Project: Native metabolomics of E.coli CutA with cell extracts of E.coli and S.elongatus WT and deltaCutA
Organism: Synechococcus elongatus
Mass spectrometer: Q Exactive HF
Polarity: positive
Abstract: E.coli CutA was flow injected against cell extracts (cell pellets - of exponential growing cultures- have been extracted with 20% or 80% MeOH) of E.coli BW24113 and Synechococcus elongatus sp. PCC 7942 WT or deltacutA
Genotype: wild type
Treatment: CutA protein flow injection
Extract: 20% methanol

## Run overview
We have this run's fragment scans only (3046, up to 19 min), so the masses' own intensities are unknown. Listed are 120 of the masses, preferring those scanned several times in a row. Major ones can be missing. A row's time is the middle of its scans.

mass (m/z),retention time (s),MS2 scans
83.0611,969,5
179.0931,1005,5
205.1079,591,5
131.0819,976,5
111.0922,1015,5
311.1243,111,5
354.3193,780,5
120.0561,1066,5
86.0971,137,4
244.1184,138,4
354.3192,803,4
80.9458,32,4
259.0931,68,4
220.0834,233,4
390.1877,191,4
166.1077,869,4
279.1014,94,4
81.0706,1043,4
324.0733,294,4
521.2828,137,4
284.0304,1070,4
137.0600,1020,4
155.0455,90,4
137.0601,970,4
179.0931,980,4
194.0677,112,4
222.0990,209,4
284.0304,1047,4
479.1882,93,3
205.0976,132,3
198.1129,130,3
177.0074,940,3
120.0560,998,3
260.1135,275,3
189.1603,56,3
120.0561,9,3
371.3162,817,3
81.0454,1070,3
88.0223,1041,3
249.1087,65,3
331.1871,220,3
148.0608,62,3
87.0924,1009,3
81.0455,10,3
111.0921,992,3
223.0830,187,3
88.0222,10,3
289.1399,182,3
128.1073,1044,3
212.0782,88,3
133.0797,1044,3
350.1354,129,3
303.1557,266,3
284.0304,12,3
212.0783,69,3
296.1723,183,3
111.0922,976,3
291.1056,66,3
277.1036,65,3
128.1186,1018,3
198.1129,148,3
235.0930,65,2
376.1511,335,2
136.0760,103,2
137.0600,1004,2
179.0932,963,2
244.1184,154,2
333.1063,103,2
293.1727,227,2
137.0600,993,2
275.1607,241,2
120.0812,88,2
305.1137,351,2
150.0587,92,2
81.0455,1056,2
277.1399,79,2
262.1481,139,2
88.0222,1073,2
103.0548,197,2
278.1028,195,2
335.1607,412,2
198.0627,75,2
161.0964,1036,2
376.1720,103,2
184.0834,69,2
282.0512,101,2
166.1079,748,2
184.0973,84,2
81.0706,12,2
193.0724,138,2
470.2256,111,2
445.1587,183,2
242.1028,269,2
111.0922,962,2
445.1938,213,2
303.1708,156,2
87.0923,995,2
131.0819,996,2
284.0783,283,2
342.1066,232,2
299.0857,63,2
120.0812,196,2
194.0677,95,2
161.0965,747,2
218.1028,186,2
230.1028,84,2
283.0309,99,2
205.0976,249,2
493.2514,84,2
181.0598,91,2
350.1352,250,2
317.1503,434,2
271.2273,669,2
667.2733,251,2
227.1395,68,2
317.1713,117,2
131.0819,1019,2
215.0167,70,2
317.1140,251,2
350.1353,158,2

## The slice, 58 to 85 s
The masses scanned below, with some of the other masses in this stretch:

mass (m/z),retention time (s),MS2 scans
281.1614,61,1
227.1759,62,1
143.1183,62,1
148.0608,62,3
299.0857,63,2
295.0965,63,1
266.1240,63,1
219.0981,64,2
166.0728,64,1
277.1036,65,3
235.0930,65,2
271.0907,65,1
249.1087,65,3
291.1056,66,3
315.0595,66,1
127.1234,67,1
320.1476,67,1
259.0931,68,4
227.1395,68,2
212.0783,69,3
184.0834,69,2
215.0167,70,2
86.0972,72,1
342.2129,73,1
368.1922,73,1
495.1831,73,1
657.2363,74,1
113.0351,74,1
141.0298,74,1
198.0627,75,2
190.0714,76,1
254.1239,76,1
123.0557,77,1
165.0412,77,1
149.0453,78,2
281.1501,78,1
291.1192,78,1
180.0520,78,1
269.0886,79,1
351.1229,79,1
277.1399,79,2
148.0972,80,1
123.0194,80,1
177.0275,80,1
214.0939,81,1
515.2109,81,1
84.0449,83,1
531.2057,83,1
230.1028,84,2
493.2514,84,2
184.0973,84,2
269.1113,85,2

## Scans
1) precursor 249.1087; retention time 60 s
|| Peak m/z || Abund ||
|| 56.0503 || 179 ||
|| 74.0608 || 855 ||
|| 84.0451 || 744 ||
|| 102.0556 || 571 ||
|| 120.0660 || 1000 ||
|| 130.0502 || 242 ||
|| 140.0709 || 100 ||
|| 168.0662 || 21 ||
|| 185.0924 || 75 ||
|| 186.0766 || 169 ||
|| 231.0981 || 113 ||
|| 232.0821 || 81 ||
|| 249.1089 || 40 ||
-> [M+H]+ of C9H16N2O6, probably gamma-glutamylthreonine, CC(O)C(NC(=O)CCC(N)C(=O)O)C(=O)O. Likely class: Carboxylic acids and derivatives.
Peak assignments: 56.0503 C3H6N+; 74.0608 C3H8NO+; 84.0451 C4H6NO+; 102.0556 C4H8NO2+ from *CCC(N)C(=O)O; 120.0660 C4H10NO3+ from *NC(C(=O)O)C(C)O; 130.0502 C5H8NO3+ from *C(=O)CCC(N)C(=O)O; 140.0709 C7H10NO2+; 185.0924 C8H13N2O3+ loss of CH2O2 + H2O; 186.0766 C8H12NO4+ loss of CH5NO2; 231.0981 C9H15N2O5+ loss of H2O; 232.0821 C9H14NO6+ loss of NH3; 249.1089 C9H17N2O6+ precursor
Candidates for C9H16N2O6 [M+H]+, with the chance of each: gamma-glutamylthreonine, CC(O)C(NC(=O)CCC(N)C(=O)O)C(=O)O 0.77; something else 0.23

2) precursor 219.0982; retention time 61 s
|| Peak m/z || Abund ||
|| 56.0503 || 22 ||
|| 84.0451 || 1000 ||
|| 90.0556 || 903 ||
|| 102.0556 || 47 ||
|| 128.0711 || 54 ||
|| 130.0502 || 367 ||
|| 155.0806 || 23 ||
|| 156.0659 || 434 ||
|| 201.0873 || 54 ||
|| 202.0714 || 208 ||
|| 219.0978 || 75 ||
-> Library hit: Gamma-Glutamylalanine; C8H14N2O5; [M+H]+; C(N)(CCC(=O)NC(C)C(=O)O)C(=O)O.
Peak assignments: 56.0503 C3H6N+; 84.0451 C4H6NO+; 90.0556 C3H8NO2+; 102.0556 C4H8NO2+ from *CCC(N)C(=O)O; 128.0711 C6H10NO2+ loss of C2H5NO3; 130.0502 C5H8NO3+ loss of C3H7NO2; 156.0659 C7H10NO3+ loss of CH5NO2; 201.0873 C8H13N2O4+ loss of H2O; 202.0714 C8H12NO5+ loss of NH3; 219.0978 C8H15N2O5+ precursor

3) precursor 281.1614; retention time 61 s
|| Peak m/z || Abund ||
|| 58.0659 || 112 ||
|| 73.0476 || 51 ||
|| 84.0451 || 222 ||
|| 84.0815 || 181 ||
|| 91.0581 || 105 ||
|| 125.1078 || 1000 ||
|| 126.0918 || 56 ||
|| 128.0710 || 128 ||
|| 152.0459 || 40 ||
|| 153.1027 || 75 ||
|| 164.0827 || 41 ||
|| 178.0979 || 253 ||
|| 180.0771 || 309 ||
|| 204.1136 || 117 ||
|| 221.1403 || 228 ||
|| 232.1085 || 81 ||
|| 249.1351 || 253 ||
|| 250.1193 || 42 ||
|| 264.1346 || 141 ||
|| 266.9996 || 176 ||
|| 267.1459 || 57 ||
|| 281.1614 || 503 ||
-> Level 4: C13H20N4O3 | [M+H]+.
Peak assignments: 58.0659 C3H8N+; 84.0451 C4H6NO+; 84.0815 C5H10N+; 125.1078 C7H13N2+; 126.0918 C7H12NO+; 128.0710 C6H10NO2+; 152.0459 C6H6N3O2+; 153.1027 C8H13N2O+; 164.0827 C8H10N3O+; 178.0979 C9H12N3O+; 180.0771 C8H10N3O2+; 204.1136 C11H14N3O+ loss of C2H7NO2; 232.1085 C12H14N3O2+; 249.1351 C12H17N4O2+ loss of CH4O; 250.1193 C12H16N3O3+ loss of CH5N; 264.1346 C13H18N3O3+ loss of NH3; 267.1459 C12H19N4O3+ loss of CH2; 281.1614 C13H21N4O3+ precursor

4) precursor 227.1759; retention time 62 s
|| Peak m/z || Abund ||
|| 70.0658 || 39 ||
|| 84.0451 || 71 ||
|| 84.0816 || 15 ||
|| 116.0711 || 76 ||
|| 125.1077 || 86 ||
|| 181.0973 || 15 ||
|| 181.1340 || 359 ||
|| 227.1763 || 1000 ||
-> The ion is C12H23N2O2+.
Peak assignments: 70.0658 C4H8N+; 84.0451 C4H6NO+; 84.0816 C5H10N+; 116.0711 C5H10NO2+; 125.1077 C7H13N2+; 181.1340 C10H17N2O+ loss of C2H6O; 227.1763 C12H23N2O2+ precursor

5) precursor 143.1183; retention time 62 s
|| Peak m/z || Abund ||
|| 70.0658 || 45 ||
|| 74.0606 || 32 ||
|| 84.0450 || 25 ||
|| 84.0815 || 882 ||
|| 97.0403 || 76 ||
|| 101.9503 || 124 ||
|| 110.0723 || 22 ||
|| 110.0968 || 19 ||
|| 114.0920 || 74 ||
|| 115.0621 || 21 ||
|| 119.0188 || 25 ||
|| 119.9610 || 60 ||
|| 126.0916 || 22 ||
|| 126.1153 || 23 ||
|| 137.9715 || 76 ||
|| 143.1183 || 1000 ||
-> C7H15N2O+; most likely C7H14N2O as [M+H]+. No structure assigned.
Peak assignments: 70.0658 C4H8N+ loss of C3H7NO; 84.0815 C5H10N+ loss of C2H5NO; 114.0920 C6H12NO+ loss of CH3N; 143.1183 C7H15N2O+ precursor

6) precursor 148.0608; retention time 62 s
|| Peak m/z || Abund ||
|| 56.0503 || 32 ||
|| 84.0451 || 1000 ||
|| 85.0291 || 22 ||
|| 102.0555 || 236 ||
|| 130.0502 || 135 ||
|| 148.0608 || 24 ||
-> [M+H]+, C5H9NO4, NC(CCC(=O)O)C(=O)O, glutamic acid [level 2].
Peak assignments: 56.0503 C3H6N+ loss of C2H4O4; 84.0451 C4H6NO+ loss of CH2O2 + H2O; 85.0291 C4H5O2+ loss of CH5NO2; 102.0555 C4H8NO2+ loss of CH2O2; 130.0502 C5H8NO3+ loss of H2O; 148.0608 C5H10NO4+ precursor

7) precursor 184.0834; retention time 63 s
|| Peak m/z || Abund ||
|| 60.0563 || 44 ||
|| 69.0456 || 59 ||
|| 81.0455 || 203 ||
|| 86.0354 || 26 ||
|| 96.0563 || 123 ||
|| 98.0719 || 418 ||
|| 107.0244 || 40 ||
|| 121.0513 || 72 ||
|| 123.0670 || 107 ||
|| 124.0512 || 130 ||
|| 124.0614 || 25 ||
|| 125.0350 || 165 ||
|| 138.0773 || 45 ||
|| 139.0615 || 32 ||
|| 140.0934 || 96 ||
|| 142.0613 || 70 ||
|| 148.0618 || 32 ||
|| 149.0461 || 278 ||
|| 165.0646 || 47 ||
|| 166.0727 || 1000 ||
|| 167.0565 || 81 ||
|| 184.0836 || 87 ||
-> C6H10N5O2+; most likely C6H9N5O2 as [M+H]+. No structure assigned.
Peak assignments: 69.0456 C3H5N2+; 81.0455 C4H5N2+; 96.0563 C4H6N3+ loss of C2H4N2O2; 98.0719 C4H8N3+ loss of C2H2N2O2; 121.0513 C5H5N4+ loss of CH5NO2; 123.0670 C5H7N4+ loss of CH3NO2; 124.0512 C5H6N3O+ loss of CH4N2O; 125.0350 C5H5N2O2+ loss of CH5N3; 138.0773 C5H8N5+ loss of CH2O2; 140.0934 C5H10N5+ loss of CO2; 142.0613 C5H8N3O2+ loss of CH2N2; 149.0461 C6H5N4O+ loss of H2O + NH3; 166.0727 C6H8N5O+ loss of H2O; 167.0565 C6H7N4O2+ loss of NH3; 184.0836 C6H10N5O2+ precursor
Candidates for C6H9N5O2 [M+H]+, with the chance of each: 2-amino-6-hydroxy-5,6,7,8-tetrahydro-3H-pteridin-4-one, Nc1nc2c(c(=O)[nH]1)NC(O)CN2 0.24; Nc1nc2c(c(=O)[nH]1)NCC(O)N2 (in silico) 0.07; something else 0.69

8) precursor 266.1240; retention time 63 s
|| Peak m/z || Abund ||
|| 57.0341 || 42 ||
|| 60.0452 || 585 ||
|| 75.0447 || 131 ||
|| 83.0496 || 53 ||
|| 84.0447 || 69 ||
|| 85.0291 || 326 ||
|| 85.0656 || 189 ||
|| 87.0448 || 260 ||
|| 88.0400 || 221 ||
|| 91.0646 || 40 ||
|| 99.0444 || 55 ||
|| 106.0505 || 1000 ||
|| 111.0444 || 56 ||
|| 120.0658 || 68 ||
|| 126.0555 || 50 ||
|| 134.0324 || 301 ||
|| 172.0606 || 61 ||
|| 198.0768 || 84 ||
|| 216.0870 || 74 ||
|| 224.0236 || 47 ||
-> C10H20NO7+; most likely C10H19NO7 as [M+H]+. No structure assigned.
Peak assignments: 57.0341 C3H5O+; 60.0452 C2H6NO+; 75.0447 C3H7O2+; 83.0496 C5H7O+; 84.0447 C4H6NO+; 85.0291 C4H5O2+; 85.0656 C5H9O+; 87.0448 C4H7O2+; 88.0400 C3H6NO2+; 99.0444 C5H7O2+; 106.0505 C3H8NO3+; 111.0444 C6H7O2+; 120.0658 C4H10NO3+; 126.0555 C6H8NO2+; 172.0606 C7H10NO4+; 198.0768 C9H12NO4+; 216.0870 C9H14NO5+

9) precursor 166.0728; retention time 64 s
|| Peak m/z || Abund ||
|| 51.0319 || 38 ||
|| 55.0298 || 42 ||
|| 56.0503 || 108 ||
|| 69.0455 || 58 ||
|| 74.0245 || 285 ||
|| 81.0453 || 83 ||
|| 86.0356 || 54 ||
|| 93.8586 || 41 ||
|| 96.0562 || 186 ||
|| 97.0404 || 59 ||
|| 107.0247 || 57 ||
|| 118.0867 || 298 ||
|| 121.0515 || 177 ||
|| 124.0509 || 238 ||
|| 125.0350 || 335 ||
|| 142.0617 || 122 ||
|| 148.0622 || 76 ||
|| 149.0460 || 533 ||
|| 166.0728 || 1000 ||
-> Comes out with scan 7, and the two masses fit one molecule, C6H9N5O2, as [M+H]+ there and [M+H-H2O]+ here. The ion is then C6H8N5O+.
Peak assignments: 55.0298 C2H3N2+; 56.0503 C3H6N+; 69.0455 C3H5N2+ loss of C3H3N3O; 81.0453 C4H5N2+ loss of C2H3N3O; 96.0562 C4H6N3+ loss of C2H2N2O; 97.0404 C4H5N2O+ loss of C2H3N3; 107.0247 C5H3N2O+ loss of CH5N3; 121.0515 C5H5N4+ loss of CH3NO; 124.0509 C5H6N3O+ loss of CH2N2; 148.0622 C6H6N5+ loss of H2O; 149.0460 C6H5N4O+ loss of NH3; 166.0728 C6H8N5O+ precursor
Candidates for C6H7N5O [M+H]+, with the chance of each: 2-amino-7,8-dihydro-3H-pteridin-4-one, Nc1nc2c(c(=O)[nH]1)N=CCN2 0.08; Nc1nc(=O)c2[nH]cc(N)c2[nH]1 (in silico) 0.05; 1,6-diamino-5H-imidazo[4,5-c]pyridin-4-one, Nc1cc2c(ncn2N)c(=O)[nH]1 0.04; something else 0.83

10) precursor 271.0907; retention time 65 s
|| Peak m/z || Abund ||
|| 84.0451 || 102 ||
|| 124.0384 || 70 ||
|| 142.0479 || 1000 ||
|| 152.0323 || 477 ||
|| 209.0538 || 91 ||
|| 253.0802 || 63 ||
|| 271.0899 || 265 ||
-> Comes out with scan 1, and the two masses fit one molecule, C9H16N2O6, as [M+H]+ there and [M+Na]+ here. The ion is then C9H16N2NaO6+.
Peak assignments: 84.0451 C4H6NO+; 124.0384 C4H7NNaO2+; 142.0479 C4H9NNaO3+; 152.0323 C5H7NNaO3+; 209.0538 C7H10N2NaO4+ loss of C2H6O2; 253.0802 C9H14N2NaO5+ loss of H2O; 271.0899 C9H16N2NaO6+ precursor
Candidates for C9H16N2O6 [M+Na]+, with the chance of each: gamma-glutamylthreonine, CC(O)C(NC(=O)CCC(N)C(=O)O)C(=O)O 0.18; Glu-Thr, CC(O)C(NC(=O)C(N)CCC(=O)O)C(=O)O 0.04; something else 0.78

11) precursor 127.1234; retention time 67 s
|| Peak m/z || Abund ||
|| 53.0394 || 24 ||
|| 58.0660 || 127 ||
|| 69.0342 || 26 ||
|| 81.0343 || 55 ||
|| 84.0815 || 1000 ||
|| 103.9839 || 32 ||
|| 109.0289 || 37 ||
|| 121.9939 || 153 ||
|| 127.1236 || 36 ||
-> The ion is C7H15N2+.
Peak assignments: 58.0660 C3H8N+ loss of C4H7N; 84.0815 C5H10N+ loss of C2H5N; 127.1236 C7H15N2+ precursor

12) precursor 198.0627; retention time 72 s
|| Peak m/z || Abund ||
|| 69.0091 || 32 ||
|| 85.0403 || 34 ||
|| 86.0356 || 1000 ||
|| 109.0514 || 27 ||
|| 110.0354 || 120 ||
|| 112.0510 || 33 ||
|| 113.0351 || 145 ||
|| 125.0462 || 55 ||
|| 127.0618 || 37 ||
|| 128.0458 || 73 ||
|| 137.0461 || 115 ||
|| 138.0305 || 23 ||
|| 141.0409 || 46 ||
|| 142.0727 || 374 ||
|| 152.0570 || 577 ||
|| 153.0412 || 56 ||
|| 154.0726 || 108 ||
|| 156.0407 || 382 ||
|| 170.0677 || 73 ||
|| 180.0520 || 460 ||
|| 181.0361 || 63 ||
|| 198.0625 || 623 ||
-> The ion is C6H8N5O3+.
Peak assignments: 110.0354 C4H4N3O+ loss of C2H4N2O2; 113.0351 C4H5N2O2+ loss of C2H3N3O; 125.0462 C4H5N4O+ loss of C2H3NO2; 128.0458 C4H6N3O2+ loss of C2H2N2O; 137.0461 C5H5N4O+ loss of CH3NO2; 141.0409 C4H5N4O2+ loss of C2H3NO; 152.0570 C5H6N5O+ loss of CH2O2; 153.0412 C5H5N4O2+ loss of CH3NO; 154.0726 C5H8N5O+ loss of CO2; 156.0407 C5H6N3O3+ loss of CH2N2; 170.0677 C5H8N5O2+ loss of CO; 180.0520 C6H6N5O2+ loss of H2O; 181.0361 C6H5N4O3+ loss of NH3; 198.0625 C6H8N5O3+ precursor
Candidates for C6H7N5O3 [M+H]+, with the chance of each: CN1C(=O)NC2=NNC=NC2(O)C1=O 0.21; Nc1nc2c(c(=O)[nH]1)NC(=O)C(O)N2 (in silico) 0.07; 2-amino-4-hydroxy-9-methyl-1H-purine-6,8-dione, CN1C(=O)N=C2C(=O)NC(N)=NC21O 0.04; something else 0.68

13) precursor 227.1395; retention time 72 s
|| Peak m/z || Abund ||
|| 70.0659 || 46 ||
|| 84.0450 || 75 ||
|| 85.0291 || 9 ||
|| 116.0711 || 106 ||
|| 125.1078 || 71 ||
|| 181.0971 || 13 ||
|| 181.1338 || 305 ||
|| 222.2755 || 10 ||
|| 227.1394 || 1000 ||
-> C11H19N2O3+; most likely C11H18N2O3 as [M+H]+. No structure assigned.
Peak assignments: 70.0659 C4H8N+; 84.0450 C4H6NO+; 116.0711 C5H10NO2+; 125.1078 C7H13N2+; 181.0971 C9H13N2O2+ loss of C2H6O; 181.1338 C10H17N2O+ loss of CH2O2; 227.1394 C11H19N2O3+ precursor
Candidates for C11H18N2O3 [M+H]+, with the chance of each: 1-(piperidine-2-carbonyl)pyrrolidine-2-carboxylic acid, O=C(O)C1CCCN1C(=O)C1CCCCN1 0.24; something else 0.76

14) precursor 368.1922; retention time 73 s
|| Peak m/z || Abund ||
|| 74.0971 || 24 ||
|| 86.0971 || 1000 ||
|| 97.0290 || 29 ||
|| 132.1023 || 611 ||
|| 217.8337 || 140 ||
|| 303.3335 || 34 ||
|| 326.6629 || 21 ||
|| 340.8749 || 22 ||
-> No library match. Formula candidates: C15H30NO9+, score 0.78. Small ions: 132.1023 C6H14NO2+, 86.0971 C5H12N+. Commonly read as 86.0971 (leucine or isoleucine immonium), though other structures fit.

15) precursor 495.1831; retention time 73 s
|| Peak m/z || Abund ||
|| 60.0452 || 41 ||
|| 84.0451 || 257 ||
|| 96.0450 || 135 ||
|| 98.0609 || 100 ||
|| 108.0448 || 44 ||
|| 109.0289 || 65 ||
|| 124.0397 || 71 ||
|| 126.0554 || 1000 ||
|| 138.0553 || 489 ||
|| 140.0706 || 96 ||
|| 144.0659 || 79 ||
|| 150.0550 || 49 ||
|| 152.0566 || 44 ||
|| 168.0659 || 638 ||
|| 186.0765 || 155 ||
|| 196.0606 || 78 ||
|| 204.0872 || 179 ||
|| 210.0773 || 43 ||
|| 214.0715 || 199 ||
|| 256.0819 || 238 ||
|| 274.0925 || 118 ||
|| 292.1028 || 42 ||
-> The ion is C19H31N2O13+.
Peak assignments: 60.0452 C2H6NO+; 84.0451 C4H6NO+; 96.0450 C5H6NO+; 98.0609 C5H8NO+; 108.0448 C6H6NO+; 109.0289 C6H5O2+; 124.0397 C6H6NO2+; 126.0554 C6H8NO2+; 138.0553 C7H8NO2+; 140.0706 C7H10NO2+; 144.0659 C6H10NO3+; 150.0550 C8H8NO2+; 152.0566 C4H10NO5+; 168.0659 C8H10NO3+; 186.0765 C8H12NO4+; 196.0606 C9H10NO4+; 204.0872 C8H14NO5+; 210.0773 C10H12NO4+; 214.0715 C9H12NO5+; 256.0819 C11H14NO6+; 274.0925 C11H16NO7+

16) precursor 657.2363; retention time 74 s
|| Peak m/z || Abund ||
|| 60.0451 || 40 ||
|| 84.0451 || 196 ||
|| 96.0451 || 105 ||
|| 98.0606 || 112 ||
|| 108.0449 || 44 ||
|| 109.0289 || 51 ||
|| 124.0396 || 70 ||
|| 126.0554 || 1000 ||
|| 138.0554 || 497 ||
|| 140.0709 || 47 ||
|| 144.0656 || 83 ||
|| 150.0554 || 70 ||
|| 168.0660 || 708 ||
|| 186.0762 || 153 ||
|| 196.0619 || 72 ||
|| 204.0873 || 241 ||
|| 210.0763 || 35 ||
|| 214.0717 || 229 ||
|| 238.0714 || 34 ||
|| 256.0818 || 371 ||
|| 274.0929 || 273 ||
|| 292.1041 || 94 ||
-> The ion is C25H41N2O18+.
Peak assignments: 84.0451 C4H6NO+; 96.0451 C5H6NO+; 98.0606 C5H8NO+; 108.0449 C6H6NO+; 109.0289 C6H5O2+; 124.0396 C6H6NO2+; 126.0554 C6H8NO2+; 138.0554 C7H8NO2+; 140.0709 C7H10NO2+; 144.0656 C6H10NO3+; 150.0554 C8H8NO2+; 168.0660 C8H10NO3+; 186.0762 C8H12NO4+; 196.0619 C9H10NO4+; 204.0873 C8H14NO5+; 214.0717 C9H12NO5+; 256.0818 C11H14NO6+; 274.0929 C11H16NO7+; 292.1041 C11H18NO8+

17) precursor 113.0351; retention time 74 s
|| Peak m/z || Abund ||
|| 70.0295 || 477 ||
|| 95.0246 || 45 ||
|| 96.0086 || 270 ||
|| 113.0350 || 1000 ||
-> [M+H]+ of C4H4N2O2; probably Uracil, O=c1cc[nH]c(=O)[nH]1 or a near isomer.
Peak assignments: 70.0295 C3H4NO+ loss of HNCO; 95.0246 C4H3N2O+ loss of H2O; 96.0086 C4H2NO2+ loss of NH3; 113.0350 C4H5N2O2+ precursor
Candidates for C4H4N2O2 [M+H]+, with the chance of each: Uracil, O=c1cc[nH]c(=O)[nH]1 0.40; something else 0.60

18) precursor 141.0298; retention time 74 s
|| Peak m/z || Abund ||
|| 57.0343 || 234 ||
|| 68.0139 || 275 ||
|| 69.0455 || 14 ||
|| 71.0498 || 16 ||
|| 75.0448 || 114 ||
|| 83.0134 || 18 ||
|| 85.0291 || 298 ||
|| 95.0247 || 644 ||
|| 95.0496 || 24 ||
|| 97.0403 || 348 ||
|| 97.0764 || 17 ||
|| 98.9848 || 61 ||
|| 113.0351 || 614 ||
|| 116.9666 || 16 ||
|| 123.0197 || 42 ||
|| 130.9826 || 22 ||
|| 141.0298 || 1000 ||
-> C5H5N2O3+; most likely C5H4N2O3 as [M+H]+. No structure assigned.
Peak assignments: 57.0343 C3H5O+ loss of C2N2O2; 68.0139 C3H2NO+ loss of C2H3NO2; 85.0291 C4H5O2+ loss of CN2O; 95.0247 C4H3N2O+ loss of CH2O2; 97.0403 C4H5N2O+ loss of CO2; 113.0351 C4H5N2O2+ loss of CO; 123.0197 C5H3N2O2+ loss of H2O; 141.0298 C5H5N2O3+ precursor
Candidates for C5H4N2O3 [M+H]+, with the chance of each: 6-oxo-1H-pyrimidine-4-carboxylic acid, O=C(O)c1cc(=O)[nH]cn1 0.09; 5-hydroxypyrazine-2-carboxylic acid, O=C(O)c1c[nH]c(=O)cn1 0.07; 3-oxo-2H-pyrazine-2-carboxylic acid, O=C(O)C1N=CC=NC1=O 0.06; 4-oxo-5H-pyrimidine-2-carboxylic acid, O=C1CC=NC(C(=O)O)=N1 0.05; 4-oxo-5H-pyrimidine-5-carboxylic acid, O=C(O)C1C=NC=NC1=O 0.04; something else 0.69

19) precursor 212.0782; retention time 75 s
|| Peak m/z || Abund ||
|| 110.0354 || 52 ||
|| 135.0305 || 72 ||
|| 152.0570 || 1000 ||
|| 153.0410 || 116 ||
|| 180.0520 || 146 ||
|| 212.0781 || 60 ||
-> C7H10N5O3+; most likely C7H9N5O3 as [M+H]+. No structure assigned.
Peak assignments: 110.0354 C4H4N3O+; 135.0305 C5H3N4O+ loss of C2H7NO2; 152.0570 C5H6N5O+ loss of C2H4O2; 153.0410 C5H5N4O2+ loss of C2H5NO; 180.0520 C6H6N5O2+ loss of CH4O; 212.0781 C7H10N5O3+ precursor

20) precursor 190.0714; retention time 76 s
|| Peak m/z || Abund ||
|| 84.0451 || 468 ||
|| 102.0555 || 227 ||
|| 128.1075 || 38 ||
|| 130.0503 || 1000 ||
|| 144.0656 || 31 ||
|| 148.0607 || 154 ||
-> Neutral formula C7H11NO5 ([M+H]+); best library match N-acetyl-dl-glutamic acid, SMILES CC(O)=NC(CCC(=O)O)C(=O)O.
Peak assignments: 84.0451 C4H6NO+; 102.0555 C4H8NO2+ loss of C3H4O3; 130.0503 C5H8NO3+ from *CC(N=C(C)O)C(=O)O; 144.0656 C6H10NO3+ loss of CH2O2; 148.0607 C5H10NO4+ loss of C2H2O

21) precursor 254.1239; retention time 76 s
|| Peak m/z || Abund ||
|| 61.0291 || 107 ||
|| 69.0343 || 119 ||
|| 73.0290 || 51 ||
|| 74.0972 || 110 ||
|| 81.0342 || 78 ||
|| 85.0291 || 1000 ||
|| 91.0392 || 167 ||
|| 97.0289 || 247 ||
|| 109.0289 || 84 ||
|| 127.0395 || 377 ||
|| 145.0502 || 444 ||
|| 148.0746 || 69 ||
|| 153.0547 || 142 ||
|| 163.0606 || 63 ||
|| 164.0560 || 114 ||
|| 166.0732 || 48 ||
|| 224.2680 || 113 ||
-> C9H20NO7+; most likely C9H16O7 as [M+NH4]+. No structure assigned.
Peak assignments: 61.0291 C2H5O2+; 69.0343 C4H5O+; 73.0290 C3H5O2+; 81.0342 C5H5O+; 85.0291 C4H5O2+; 91.0392 C3H7O3+; 97.0289 C5H5O2+; 109.0289 C6H5O2+; 127.0395 C6H7O3+; 145.0502 C6H9O4+; 153.0547 C8H9O3+; 163.0606 C6H11O5+ loss of C3H9NO2; 164.0560 C5H10NO5+ loss of C4H10O2
Candidates for C9H16O7 [M+NH4]+, with the chance of each: 2-(hydroxymethyl)-6-(oxiran-2-ylmethoxy)oxane-3,4,5-triol, OCC1OC(OCC2CO2)C(O)C(O)C1O 0.08; CC(=O)COC1OC(CO)C(O)C(O)C1O 0.06; OCC1OC(OC2COC2)C(O)C(O)C1O (in silico) 0.04; something else 0.82

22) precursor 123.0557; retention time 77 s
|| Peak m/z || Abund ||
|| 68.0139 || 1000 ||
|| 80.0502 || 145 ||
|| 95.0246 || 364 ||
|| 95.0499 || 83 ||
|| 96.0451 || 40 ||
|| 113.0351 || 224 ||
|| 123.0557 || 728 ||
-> C6H7N2O+; most likely C6H6N2O as [M+H]+. No structure assigned.
Peak assignments: 68.0139 C3H2NO+ loss of C3H5N; 80.0502 C5H6N+ loss of HNCO; 95.0246 C4H3N2O+ loss of C2H4; 123.0557 C6H7N2O+ precursor

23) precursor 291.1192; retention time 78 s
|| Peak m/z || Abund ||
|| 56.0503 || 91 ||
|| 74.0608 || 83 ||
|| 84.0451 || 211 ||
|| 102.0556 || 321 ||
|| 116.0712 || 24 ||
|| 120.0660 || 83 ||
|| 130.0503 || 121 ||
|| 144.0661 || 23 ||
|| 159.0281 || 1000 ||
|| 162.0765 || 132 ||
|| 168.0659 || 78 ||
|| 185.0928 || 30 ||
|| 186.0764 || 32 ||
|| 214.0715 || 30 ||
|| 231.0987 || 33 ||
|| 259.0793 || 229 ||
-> C11H19N2O7+; most likely C11H18N2O7 as [M+H]+. No structure assigned.

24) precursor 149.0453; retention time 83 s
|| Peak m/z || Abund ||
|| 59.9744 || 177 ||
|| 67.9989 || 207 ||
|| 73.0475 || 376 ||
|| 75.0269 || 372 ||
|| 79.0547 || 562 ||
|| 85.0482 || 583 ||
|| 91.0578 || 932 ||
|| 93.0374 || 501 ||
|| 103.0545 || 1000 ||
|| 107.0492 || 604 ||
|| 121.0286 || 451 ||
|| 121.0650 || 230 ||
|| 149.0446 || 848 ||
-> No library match. Formula: undetermined. Small ions: 107.0492 C7H7O+, 79.0547 C6H7+.

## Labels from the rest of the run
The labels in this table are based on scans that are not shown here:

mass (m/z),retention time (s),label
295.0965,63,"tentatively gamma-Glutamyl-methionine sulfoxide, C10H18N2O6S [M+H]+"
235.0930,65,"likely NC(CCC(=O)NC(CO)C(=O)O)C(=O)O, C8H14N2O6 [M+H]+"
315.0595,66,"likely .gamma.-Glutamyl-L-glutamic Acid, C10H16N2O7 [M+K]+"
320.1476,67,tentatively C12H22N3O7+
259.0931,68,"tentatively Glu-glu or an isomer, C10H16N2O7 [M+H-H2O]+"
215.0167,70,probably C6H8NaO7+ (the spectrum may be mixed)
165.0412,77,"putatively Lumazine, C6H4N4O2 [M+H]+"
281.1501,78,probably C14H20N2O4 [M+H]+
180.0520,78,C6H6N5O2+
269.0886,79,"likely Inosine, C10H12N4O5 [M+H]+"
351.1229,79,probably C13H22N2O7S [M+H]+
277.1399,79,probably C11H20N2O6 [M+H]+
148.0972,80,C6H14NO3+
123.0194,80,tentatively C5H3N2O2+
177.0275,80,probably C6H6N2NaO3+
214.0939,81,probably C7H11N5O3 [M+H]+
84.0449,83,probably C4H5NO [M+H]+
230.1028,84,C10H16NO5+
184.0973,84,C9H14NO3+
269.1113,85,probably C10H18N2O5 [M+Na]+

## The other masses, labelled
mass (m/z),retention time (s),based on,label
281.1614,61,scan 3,probably C13H20N4O3 [M+H]+
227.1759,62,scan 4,C12H23N2O2+
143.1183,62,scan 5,probably C7H14N2O [M+H]+
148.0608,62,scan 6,"putatively glutamic acid, C5H9NO4 [M+H]+"
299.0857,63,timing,probably [M+Na]+ of the molecule that gives 315.0595 (likely .gamma.-Glutamyl-L-glutamic Acid)
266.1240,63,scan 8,probably C10H19NO7 [M+H]+
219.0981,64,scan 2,"putatively Gamma-Glutamylalanine, C8H14N2O5 [M+H]+"
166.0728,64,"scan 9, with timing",probably [M+H-H2O]+ of the molecule that gives 184.0834 (C6H9N5O2)
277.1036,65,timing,probably [M+H]+ of the molecule that gives 315.0595 (likely .gamma.-Glutamyl-L-glutamic Acid)
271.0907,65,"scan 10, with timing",probably [M+Na]+ of the molecule that gives 249.1087 (likely gamma-glutamylthreonine)
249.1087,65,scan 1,"likely gamma-glutamylthreonine, C9H16N2O6 [M+H]+"
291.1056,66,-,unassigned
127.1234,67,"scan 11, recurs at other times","C7H15N2+ (perhaps background, or a peak's tail)"
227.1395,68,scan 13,probably C11H18N2O3 [M+H]+
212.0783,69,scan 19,probably C7H9N5O3 [M+H]+
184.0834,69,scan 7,probably C6H9N5O2 [M+H]+
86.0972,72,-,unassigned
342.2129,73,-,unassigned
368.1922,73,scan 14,unassigned
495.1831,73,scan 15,C19H31N2O13+
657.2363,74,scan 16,C25H41N2O18+
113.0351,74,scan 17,"likely Uracil or an isomer, C4H4N2O2 [M+H]+"
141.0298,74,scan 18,probably C5H4N2O3 [M+H]+
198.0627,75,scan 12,C6H8N5O3+
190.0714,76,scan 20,"putatively N-acetyl-dl-glutamic acid, C7H11NO5 [M+H]+"
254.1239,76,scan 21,probably C9H16O7 [M+NH4]+
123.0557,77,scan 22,probably C6H6N2O [M+H]+
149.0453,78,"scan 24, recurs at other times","unassigned (perhaps background, or a peak's tail)"
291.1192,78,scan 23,probably C11H18N2O7 [M+H]+
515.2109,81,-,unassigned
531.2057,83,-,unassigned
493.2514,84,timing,probably [2M+H]+ of the molecule that gives 269.1113 (C10H18N2O5)

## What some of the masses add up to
- At 65 s, 2 masses probably come from one molecule, likely gamma-glutamylthreonine (C9H16N2O6): 249.1087 [M+H]+ and 271.0907 [M+Na]+.
- At 66 s, 3 masses probably come from one molecule, likely .gamma.-Glutamyl-L-glutamic Acid (C10H16N2O7): 315.0595 [M+K]+, 277.1036 [M+H]+ and 299.0857 [M+Na]+.
- At 69 s, 2 masses probably come from one molecule, C6H9N5O2: 184.0834 [M+H]+ and 166.0728 [M+H-H2O]+.
- At 85 s, 2 masses probably come from one molecule, C10H18N2O5: 269.1113 [M+Na]+ and 493.2514 [2M+H]+.